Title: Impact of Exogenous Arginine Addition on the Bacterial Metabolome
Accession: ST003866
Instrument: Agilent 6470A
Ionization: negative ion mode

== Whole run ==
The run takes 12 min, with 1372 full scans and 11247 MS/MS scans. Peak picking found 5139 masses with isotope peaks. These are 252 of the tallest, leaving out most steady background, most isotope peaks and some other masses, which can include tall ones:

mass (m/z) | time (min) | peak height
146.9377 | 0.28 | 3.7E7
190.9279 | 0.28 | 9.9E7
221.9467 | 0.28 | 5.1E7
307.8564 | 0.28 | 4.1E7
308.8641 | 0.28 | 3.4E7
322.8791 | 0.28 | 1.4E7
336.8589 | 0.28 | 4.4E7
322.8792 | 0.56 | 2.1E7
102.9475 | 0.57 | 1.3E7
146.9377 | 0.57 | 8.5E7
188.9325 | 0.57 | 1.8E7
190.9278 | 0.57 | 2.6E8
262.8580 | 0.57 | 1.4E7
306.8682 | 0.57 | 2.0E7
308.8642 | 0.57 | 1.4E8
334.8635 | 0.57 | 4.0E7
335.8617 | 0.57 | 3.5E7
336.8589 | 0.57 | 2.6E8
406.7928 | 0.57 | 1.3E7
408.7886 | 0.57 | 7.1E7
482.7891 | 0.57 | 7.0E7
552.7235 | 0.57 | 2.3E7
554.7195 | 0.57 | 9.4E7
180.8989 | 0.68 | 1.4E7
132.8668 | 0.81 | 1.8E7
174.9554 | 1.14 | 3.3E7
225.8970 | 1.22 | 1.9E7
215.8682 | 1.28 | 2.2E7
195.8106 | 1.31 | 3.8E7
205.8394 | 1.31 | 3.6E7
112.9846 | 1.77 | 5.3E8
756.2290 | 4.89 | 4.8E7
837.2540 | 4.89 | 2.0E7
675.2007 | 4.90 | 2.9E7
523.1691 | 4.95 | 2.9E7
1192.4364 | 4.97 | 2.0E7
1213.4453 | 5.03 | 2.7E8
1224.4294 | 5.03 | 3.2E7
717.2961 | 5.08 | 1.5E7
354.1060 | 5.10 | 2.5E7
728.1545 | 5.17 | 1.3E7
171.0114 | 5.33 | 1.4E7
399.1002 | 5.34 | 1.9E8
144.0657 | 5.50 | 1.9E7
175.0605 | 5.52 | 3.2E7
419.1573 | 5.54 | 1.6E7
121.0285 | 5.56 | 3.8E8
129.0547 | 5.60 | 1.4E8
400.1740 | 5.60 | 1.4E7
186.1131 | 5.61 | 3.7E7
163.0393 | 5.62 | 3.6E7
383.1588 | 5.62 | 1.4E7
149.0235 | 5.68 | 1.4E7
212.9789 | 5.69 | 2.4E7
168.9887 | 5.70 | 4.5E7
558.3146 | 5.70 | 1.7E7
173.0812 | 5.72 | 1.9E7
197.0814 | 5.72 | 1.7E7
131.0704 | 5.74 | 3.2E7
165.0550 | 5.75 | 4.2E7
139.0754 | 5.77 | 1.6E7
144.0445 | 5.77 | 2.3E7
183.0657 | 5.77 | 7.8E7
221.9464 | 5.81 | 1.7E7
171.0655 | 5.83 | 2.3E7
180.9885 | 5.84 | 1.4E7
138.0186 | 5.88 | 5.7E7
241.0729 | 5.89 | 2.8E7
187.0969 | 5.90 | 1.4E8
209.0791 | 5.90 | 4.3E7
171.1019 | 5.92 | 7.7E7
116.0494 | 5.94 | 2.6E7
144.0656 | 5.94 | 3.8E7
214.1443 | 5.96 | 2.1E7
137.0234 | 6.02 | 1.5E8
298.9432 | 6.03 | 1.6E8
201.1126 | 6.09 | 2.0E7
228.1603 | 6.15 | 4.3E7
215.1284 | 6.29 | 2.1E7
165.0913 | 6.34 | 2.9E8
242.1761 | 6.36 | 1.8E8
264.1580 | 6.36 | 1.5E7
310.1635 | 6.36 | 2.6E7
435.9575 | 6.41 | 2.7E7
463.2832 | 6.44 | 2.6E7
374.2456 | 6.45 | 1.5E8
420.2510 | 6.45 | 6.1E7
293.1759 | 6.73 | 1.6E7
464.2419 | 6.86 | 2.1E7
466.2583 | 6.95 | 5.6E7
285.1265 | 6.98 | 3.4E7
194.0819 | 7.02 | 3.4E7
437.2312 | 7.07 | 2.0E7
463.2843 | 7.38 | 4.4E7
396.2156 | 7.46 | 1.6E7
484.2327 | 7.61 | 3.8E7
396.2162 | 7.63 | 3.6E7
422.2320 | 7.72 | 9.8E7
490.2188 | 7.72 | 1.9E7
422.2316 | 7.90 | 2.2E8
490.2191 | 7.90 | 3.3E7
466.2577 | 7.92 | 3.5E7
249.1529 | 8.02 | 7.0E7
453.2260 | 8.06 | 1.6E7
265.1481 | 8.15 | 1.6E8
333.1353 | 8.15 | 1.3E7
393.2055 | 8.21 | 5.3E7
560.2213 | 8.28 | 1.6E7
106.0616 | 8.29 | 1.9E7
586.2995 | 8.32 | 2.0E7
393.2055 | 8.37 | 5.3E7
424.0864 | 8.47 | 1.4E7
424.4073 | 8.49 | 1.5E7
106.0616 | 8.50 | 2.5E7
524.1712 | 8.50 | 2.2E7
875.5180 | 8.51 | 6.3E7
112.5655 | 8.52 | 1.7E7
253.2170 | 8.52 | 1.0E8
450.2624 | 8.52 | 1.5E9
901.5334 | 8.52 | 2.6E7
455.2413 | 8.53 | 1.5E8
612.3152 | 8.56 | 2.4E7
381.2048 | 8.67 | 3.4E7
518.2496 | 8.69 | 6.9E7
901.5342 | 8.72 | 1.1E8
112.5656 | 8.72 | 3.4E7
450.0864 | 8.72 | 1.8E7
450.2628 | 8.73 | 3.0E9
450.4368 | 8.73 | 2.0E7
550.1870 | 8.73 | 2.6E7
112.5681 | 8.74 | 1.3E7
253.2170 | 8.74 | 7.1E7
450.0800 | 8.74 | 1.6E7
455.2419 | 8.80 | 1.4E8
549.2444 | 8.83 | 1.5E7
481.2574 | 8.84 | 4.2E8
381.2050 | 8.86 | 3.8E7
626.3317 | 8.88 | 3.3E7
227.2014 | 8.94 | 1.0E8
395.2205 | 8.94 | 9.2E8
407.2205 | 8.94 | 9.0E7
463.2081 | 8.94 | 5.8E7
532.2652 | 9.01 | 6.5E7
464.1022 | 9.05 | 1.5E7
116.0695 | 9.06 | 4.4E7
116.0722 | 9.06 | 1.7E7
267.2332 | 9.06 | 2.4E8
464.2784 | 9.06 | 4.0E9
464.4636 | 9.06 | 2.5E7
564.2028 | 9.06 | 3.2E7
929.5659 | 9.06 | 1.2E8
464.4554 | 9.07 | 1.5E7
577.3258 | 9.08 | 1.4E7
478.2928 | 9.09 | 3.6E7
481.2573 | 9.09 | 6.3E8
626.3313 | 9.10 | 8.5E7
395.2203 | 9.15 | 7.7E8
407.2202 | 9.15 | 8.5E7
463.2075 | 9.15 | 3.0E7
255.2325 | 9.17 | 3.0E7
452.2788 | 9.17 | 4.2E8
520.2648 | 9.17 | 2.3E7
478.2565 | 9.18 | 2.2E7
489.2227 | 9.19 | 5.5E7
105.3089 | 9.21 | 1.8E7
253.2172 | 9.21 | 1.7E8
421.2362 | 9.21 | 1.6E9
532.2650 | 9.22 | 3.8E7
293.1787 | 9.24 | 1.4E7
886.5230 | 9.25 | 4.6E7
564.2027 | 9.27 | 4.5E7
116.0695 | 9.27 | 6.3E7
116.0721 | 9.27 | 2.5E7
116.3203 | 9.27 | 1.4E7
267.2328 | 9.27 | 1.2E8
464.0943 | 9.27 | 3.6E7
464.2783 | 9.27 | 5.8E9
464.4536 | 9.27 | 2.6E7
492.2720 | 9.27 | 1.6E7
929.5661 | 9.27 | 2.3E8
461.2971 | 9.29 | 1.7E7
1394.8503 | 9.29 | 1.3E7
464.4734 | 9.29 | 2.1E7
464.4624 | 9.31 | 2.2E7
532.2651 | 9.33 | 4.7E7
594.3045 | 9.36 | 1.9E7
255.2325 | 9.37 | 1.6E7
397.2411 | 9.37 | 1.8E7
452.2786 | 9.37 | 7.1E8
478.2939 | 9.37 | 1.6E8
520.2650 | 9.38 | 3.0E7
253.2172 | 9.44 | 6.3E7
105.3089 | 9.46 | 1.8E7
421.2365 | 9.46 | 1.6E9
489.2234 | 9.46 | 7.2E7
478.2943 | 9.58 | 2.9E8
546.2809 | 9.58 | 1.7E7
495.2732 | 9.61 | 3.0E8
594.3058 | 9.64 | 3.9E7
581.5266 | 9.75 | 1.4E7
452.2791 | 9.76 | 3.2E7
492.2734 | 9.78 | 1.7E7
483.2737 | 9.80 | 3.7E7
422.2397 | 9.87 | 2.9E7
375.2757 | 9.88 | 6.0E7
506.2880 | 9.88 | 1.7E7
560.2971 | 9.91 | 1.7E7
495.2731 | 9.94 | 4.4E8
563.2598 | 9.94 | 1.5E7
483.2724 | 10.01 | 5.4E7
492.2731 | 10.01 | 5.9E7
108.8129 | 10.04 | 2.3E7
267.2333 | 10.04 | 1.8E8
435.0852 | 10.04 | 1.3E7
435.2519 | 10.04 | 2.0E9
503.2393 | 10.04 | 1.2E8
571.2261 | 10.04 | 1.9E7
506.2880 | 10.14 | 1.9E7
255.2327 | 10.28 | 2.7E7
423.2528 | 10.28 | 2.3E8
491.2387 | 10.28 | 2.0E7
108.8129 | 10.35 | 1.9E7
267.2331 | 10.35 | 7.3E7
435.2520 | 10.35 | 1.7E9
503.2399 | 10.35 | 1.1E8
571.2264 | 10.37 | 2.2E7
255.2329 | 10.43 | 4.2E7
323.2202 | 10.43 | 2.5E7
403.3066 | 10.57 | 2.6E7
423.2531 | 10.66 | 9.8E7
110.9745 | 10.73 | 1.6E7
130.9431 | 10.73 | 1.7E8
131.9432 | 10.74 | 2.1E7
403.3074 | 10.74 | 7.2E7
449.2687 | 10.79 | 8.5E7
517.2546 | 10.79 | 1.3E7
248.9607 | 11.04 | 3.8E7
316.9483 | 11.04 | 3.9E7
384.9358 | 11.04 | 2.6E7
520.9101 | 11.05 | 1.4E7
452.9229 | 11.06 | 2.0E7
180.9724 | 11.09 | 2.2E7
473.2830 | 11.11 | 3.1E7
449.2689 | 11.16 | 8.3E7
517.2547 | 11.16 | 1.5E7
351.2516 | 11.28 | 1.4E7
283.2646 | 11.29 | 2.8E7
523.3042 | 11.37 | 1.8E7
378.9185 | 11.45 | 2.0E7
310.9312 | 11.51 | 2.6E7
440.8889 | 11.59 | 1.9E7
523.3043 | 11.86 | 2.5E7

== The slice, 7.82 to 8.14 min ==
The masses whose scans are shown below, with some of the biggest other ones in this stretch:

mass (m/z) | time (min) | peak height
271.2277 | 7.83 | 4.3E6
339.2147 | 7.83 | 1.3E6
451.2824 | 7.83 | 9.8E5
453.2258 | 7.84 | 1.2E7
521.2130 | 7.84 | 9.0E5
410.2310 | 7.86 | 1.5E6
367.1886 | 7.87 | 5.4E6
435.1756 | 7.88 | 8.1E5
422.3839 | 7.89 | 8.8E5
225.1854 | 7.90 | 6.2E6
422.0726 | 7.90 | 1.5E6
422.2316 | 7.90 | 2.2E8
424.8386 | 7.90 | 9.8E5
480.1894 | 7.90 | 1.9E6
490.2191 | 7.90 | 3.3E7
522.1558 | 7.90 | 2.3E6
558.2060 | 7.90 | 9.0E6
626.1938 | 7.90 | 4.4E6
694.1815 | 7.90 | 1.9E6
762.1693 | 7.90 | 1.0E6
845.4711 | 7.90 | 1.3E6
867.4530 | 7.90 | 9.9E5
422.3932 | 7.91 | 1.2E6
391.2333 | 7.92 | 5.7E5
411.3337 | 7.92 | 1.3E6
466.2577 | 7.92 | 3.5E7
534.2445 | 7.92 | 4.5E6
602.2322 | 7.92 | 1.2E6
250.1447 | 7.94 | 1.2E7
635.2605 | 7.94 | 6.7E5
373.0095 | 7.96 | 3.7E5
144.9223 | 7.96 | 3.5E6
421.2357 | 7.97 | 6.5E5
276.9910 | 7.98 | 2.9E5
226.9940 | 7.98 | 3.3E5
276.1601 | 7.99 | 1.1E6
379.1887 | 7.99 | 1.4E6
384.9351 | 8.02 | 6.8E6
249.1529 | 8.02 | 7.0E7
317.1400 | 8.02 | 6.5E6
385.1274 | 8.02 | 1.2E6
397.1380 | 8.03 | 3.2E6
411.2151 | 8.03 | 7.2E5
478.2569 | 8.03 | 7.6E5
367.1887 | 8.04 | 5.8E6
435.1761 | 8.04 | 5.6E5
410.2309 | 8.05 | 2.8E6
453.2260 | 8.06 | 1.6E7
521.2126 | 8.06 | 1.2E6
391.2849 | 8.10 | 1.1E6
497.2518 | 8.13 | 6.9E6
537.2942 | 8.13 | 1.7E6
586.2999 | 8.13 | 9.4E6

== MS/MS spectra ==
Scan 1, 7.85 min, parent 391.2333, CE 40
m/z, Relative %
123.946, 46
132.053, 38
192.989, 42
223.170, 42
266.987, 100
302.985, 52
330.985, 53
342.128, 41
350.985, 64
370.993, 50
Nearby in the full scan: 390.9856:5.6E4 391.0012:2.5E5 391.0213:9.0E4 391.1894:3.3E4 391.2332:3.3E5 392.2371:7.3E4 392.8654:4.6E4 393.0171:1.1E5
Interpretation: Tentative composition C19H35O8-. Much of the strong signal is not assigned to this ion. The spectrum may be mixed.

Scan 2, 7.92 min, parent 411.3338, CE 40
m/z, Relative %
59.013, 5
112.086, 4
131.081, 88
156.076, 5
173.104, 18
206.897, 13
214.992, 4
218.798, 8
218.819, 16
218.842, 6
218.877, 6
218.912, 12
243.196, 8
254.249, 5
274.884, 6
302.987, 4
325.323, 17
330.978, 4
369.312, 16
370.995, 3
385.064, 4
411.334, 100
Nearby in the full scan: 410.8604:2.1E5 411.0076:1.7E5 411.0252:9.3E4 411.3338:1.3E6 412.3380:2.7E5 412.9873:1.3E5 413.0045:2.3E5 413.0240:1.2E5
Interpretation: Tentative composition C22H43N4O3-. (p = 0.62).
Assigned peaks: 131.081 = C5H11N2O2-; 156.076 = C6H10N3O2-; 173.104 = C6H13N4O2-; 243.196 = C14H27O3- loss of C8H16N4; 369.312 = C21H41N2O3- loss of CH2N2; 411.334 = C22H43N4O3- precursor

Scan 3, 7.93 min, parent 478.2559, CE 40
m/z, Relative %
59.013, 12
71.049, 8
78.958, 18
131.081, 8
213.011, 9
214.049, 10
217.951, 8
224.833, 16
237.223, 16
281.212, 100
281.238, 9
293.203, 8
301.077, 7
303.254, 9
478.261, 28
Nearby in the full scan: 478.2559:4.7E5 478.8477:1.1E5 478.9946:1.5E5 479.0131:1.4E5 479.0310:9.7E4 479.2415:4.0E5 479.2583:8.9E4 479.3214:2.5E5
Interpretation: Likely the lipid PE 17:1 (C22H42NO8P, [M-H]-). This scan alone may not settle the call. (p = 0.83).
Assigned peaks: 59.013 = C2H3O2-; 71.049 = C4H7O-; 78.958 = O3P-; 281.212 = C17H29O3- loss of C5H12NO5P

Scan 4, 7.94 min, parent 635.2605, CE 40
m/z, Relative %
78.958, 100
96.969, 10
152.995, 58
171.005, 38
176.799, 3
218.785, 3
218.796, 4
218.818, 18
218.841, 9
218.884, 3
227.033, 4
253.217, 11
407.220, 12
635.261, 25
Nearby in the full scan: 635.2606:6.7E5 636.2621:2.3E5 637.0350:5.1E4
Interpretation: Ranked ion formulas (unconfirmed): C32H44O11P- 0.47.

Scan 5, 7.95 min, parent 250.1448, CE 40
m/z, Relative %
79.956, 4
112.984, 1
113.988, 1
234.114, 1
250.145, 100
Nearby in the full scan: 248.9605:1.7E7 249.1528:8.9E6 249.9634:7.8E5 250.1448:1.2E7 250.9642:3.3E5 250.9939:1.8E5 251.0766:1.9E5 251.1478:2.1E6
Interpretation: Likely inorganic or metal-containing ion. This scan alone may not settle the call. (p = 0.78)

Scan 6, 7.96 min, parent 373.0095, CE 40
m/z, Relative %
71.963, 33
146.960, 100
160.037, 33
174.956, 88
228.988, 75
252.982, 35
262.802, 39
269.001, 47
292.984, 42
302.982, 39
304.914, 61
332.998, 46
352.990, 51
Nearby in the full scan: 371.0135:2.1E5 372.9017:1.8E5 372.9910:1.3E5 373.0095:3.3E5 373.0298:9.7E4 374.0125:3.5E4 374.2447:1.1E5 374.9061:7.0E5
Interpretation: Likely inorganic or metal-containing ion. (p = 0.65) The spectrum may be mixed.

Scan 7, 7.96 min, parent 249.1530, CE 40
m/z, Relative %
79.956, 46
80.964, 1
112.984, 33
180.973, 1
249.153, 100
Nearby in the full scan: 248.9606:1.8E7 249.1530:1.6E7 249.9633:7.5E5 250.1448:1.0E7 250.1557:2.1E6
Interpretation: Likely 1-dodecanesulfonic acid, CCCCCCCCCCCCS(=O)(=O)O or a close isomer (C12H26O3S, [M-H]-). (p = 0.72) Likely class: Organic sulfonic acids and derivatives. The spectrum may be mixed.

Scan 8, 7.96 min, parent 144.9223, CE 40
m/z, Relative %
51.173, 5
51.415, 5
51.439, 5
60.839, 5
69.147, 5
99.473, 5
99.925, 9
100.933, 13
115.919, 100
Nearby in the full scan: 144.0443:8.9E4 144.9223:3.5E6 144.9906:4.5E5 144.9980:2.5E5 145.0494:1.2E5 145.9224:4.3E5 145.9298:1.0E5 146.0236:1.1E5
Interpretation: Reads as iron adduct ion (FeC2HO4-). (p = 0.96)

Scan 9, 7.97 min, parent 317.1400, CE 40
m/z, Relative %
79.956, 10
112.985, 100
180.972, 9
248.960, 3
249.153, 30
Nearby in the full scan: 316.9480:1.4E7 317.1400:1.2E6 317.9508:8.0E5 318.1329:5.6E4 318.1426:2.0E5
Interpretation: Appears at about the same time as scan 7, and together they fit one molecule, C12H26O3S, as [M-H]- there and [M-H+HCOONa]- here. [M-H+HCOONa]- of C12H26O3S; a weak lead is 1-dodecanesulfonic acid, CCCCCCCCCCCCS(=O)(=O)O or something close to it. (p = 0.68) Likely class: Organic sulfonic acids and derivatives. This ion alone may not settle the call. The spectrum may be mixed.
Assigned peaks: 112.985 = C2H2NaO4-; 249.153 = C12H25O3S- loss of CHNaO2

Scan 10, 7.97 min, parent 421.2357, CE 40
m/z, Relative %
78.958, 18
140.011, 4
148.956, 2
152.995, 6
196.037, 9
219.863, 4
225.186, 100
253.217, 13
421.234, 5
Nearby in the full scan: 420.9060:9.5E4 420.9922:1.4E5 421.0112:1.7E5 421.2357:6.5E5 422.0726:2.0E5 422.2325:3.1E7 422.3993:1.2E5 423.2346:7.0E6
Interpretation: A weak lead: LPA 17:1, C20H39O7P, [M-H]-. (p = 0.62).
Assigned peaks: 78.958 = O3P-; 152.995 = C3H6O5P-; 225.186 = C14H25O2- loss of C6H13O5P; 253.217 = C16H29O2- loss of C4H9O5P; 421.234 = C20H38O7P- precursor

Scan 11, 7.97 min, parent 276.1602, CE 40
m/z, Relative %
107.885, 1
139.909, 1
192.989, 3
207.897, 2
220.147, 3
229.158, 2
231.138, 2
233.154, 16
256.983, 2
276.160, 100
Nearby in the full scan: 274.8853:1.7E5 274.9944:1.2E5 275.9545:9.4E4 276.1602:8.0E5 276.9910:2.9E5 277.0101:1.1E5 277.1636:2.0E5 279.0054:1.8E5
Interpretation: Losses from the precursor: HNCO to 233.154, CH3NO to 231.138. Ranked ion formulas (unconfirmed): C16H22NO3- 0.89. The first would be C16H23NO3 as [M-H]-. If C16H22NO3-: peaks explained: 233.154 C15H21O2-, 231.138 C15H19O2-.

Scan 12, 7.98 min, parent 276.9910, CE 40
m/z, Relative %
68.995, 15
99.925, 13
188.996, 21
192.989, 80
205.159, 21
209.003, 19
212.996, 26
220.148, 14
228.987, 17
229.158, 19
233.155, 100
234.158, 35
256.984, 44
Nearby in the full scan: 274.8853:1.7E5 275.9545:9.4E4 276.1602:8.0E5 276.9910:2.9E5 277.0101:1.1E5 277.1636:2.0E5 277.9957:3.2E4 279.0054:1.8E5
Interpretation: Losses from the precursor: HF to 256.984. The spectrum may be mixed.

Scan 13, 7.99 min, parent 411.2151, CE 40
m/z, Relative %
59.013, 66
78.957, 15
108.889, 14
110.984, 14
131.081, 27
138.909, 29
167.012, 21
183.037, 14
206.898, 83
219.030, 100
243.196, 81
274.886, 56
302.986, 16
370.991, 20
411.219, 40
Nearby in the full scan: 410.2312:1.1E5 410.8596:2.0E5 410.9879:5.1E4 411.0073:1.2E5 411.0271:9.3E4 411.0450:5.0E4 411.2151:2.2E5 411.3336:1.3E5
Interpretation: Unknown. The spectrum may be mixed.

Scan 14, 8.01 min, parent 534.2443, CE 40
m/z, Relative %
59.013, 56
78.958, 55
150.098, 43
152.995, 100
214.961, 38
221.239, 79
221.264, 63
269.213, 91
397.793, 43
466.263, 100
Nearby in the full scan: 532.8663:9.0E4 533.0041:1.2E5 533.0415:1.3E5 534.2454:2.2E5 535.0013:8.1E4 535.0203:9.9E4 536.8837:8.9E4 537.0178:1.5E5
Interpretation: Ion formula C22H42NNaO10P-; adduct and structure open. (p = 0.96). Likely class: Glycerophospholipids. This ion alone may not settle the call.
Assigned peaks: 59.013 = C2H3O2-; 78.958 = O3P-; 269.213 = C19H27N-•

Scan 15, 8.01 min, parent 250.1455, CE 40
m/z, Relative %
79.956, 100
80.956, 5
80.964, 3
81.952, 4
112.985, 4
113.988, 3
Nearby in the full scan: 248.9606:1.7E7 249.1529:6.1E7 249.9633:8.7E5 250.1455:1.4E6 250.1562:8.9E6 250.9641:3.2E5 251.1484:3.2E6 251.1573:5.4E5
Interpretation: Likely inorganic or metal-containing ion. (p = 0.80) The spectrum may be mixed.

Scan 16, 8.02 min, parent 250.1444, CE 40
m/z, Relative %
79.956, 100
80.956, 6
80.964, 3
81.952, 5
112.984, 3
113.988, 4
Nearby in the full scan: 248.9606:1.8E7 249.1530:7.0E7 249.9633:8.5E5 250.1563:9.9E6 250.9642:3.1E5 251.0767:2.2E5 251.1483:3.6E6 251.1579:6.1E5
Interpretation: Likely inorganic or metal-containing ion. (p = 0.80) The spectrum may be mixed.

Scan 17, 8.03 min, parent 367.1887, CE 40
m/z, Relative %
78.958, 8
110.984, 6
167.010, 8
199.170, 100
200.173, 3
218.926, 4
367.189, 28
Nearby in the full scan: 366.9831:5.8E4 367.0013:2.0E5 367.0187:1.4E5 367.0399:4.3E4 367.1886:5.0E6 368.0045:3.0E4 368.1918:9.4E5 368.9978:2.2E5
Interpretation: Ion C16H32O7P-, likely [M-H]- of C16H33O7P; structure open. (p = 0.97). Likely class: Glycerophospholipids.
Chance of each structure for C16H33O7P [M-H]-: CCCCCCCCCCCC(=O)OCC(O)COP(=O)(O)OC (in silico) (14%); (2-methoxy-3-phosphonooxypropyl) dodecanoate, CCCCCCCCCCCC(=O)OCC(COP(=O)(O)O)OC (8%); CCCCCCCCCCCC(=O)OC(CO)COP(=O)(O)OC (in silico) (5%); none of these (73%)
Assigned peaks: 78.958 = O3P-; 110.984 = CH4O4P-; 167.010 = C4H8O5P-; 199.170 = C12H23O2- loss of C4H9O5P; 367.189 = C16H32O7P- precursor

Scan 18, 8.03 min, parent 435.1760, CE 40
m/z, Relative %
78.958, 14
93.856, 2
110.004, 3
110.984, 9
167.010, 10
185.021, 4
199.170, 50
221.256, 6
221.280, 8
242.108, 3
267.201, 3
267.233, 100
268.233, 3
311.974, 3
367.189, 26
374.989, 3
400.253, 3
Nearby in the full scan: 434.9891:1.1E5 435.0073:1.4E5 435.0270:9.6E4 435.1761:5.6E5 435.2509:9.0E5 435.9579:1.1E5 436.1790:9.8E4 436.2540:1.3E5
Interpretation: Elutes with scan 17, and together they fit one molecule, C16H33O7P, as [M-H]- there and [M-H+HCOONa]- here. So this ion is probably C17H33NaO9P-.
Assigned peaks: 78.958 = O3P-; 199.170 = C12H23O2-; 367.189 = C16H32O7P- loss of CHNaO2

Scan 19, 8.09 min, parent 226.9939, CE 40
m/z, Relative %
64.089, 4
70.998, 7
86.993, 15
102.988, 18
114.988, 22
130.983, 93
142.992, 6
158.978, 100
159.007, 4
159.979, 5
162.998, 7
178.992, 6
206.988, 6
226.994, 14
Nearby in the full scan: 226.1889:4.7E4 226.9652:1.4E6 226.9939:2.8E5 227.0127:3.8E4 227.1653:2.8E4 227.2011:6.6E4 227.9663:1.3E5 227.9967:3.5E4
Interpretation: Tentative composition C5H2F7O2-. The call may need more than this one scan. Much of the strong signal is not assigned to this ion. The spectrum may be mixed.

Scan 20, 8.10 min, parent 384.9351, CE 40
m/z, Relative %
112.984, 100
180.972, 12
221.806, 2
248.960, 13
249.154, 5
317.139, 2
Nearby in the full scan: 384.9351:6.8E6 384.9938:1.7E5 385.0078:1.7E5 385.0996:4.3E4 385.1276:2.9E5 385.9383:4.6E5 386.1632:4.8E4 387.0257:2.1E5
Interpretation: Reads as salt cluster ion (C6O6F9Na2-). (p = 0.96)

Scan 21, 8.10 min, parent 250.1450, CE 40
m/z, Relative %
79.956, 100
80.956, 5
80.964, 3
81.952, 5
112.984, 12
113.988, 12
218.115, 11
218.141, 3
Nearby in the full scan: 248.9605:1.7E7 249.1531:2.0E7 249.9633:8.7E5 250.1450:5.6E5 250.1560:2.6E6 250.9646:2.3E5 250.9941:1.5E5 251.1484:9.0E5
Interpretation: Likely inorganic or metal-containing ion. (p = 0.80) The spectrum may be mixed.

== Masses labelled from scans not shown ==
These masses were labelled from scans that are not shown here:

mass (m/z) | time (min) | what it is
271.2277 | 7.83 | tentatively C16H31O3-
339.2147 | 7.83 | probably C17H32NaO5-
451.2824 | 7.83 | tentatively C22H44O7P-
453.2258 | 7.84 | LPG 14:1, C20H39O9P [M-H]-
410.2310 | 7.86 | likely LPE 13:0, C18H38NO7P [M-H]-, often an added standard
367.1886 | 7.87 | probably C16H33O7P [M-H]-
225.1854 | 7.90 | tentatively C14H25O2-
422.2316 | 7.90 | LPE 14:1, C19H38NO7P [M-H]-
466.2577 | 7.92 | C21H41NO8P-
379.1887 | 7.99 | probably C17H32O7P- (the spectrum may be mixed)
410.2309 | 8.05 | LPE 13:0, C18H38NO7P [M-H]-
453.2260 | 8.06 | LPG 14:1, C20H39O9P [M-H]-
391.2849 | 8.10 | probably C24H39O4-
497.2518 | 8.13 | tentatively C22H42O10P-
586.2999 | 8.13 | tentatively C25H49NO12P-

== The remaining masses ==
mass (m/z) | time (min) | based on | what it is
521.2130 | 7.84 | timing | probably [M-H+HCOONa]- of the molecule that gives 453.2258 (LPG 14:1)
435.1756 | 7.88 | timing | probably [M-H+HCOONa]- of the molecule that gives 367.1886 (C16H33O7P)
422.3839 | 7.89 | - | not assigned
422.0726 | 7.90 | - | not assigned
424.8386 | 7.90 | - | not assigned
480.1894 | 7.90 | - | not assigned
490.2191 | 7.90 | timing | probably [M-H+HCOONa]- of the molecule that gives 422.2316 (LPE 14:1)
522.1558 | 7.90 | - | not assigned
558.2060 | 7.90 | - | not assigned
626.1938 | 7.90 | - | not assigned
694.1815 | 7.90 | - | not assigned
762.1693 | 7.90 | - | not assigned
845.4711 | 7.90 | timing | probably [2M-H]- of the molecule that gives 422.2316 (LPE 14:1)
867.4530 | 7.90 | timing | probably [2M+Na-2H]- of the molecule that gives 422.2316 (LPE 14:1)
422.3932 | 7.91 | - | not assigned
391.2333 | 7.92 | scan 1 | tentatively C19H35O8- (the spectrum may be mixed)
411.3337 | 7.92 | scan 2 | tentatively C22H43N4O3-
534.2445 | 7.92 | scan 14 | probably C22H42NNaO10P-
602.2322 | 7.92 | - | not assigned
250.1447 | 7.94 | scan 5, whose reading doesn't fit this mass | not assigned
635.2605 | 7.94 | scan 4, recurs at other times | not assigned (perhaps background, or a peak's tail)
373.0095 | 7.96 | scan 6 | probably an inorganic or metal-containing ion
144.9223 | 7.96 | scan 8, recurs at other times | probably an iron adduct ion (perhaps background, or a peak's tail)
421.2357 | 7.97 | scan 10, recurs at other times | tentatively LPA 17:1, C20H39O7P [M-H]- (perhaps background, or a peak's tail)
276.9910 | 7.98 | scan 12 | not assigned
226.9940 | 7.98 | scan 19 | tentatively C5H2F7O2- (the spectrum may be mixed)
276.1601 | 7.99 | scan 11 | not assigned
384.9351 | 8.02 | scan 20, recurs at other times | probably a salt cluster ion (perhaps background, or a peak's tail)
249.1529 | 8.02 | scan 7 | likely 1-dodecanesulfonic acid or an isomer, C12H26O3S [M-H]- (the spectrum may be mixed), usually a lab contaminant
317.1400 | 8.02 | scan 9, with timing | probably [M-H+HCOONa]- of the molecule that gives 249.1529 (likely 1-dodecanesulfonic acid or an isomer), usually a lab contaminant
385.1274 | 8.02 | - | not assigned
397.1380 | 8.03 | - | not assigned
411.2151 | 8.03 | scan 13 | not assigned
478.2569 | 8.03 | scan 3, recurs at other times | likely PE 17:1, C22H42NO8P [M-H]- (perhaps background, or a peak's tail)
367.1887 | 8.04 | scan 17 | probably C16H33O7P [M-H]-
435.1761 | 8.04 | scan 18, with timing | probably [M-H+HCOONa]- of the molecule that gives 367.1887 (C16H33O7P)
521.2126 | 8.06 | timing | probably [M-H+HCOONa]- of the molecule that gives 453.2260 (LPG 14:1)
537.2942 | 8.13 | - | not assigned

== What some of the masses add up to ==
- At 7.84 min, 2 masses probably come from one molecule, LPG 14:1 (C20H39O9P): 453.2258 [M-H]- and 521.2130 [M-H+HCOONa]-.
- At 7.87 min, 2 masses probably come from one molecule, C16H33O7P: 367.1886 [M-H]- and 435.1756 [M-H+HCOONa]-.
- At 7.90 min, 4 masses probably come from one molecule, LPE 14:1 (C19H38NO7P): 422.2316 [M-H]-, 490.2191 [M-H+HCOONa]-, 845.4711 [2M-H]- and 867.4530 [2M+Na-2H]-.
- At 8.02 min, 2 masses probably come from one molecule, likely 1-dodecanesulfonic acid or an isomer (C12H26O3S), usually a lab contaminant: 249.1529 [M-H]- and 317.1400 [M-H+HCOONa]-.
- At 8.04 min, 2 masses probably come from one molecule, C16H33O7P: 367.1887 [M-H]- and 435.1761 [M-H+HCOONa]-.
- At 8.06 min, 2 masses probably come from one molecule, LPG 14:1 (C20H39O9P): 453.2260 [M-H]- and 521.2126 [M-H+HCOONa]-.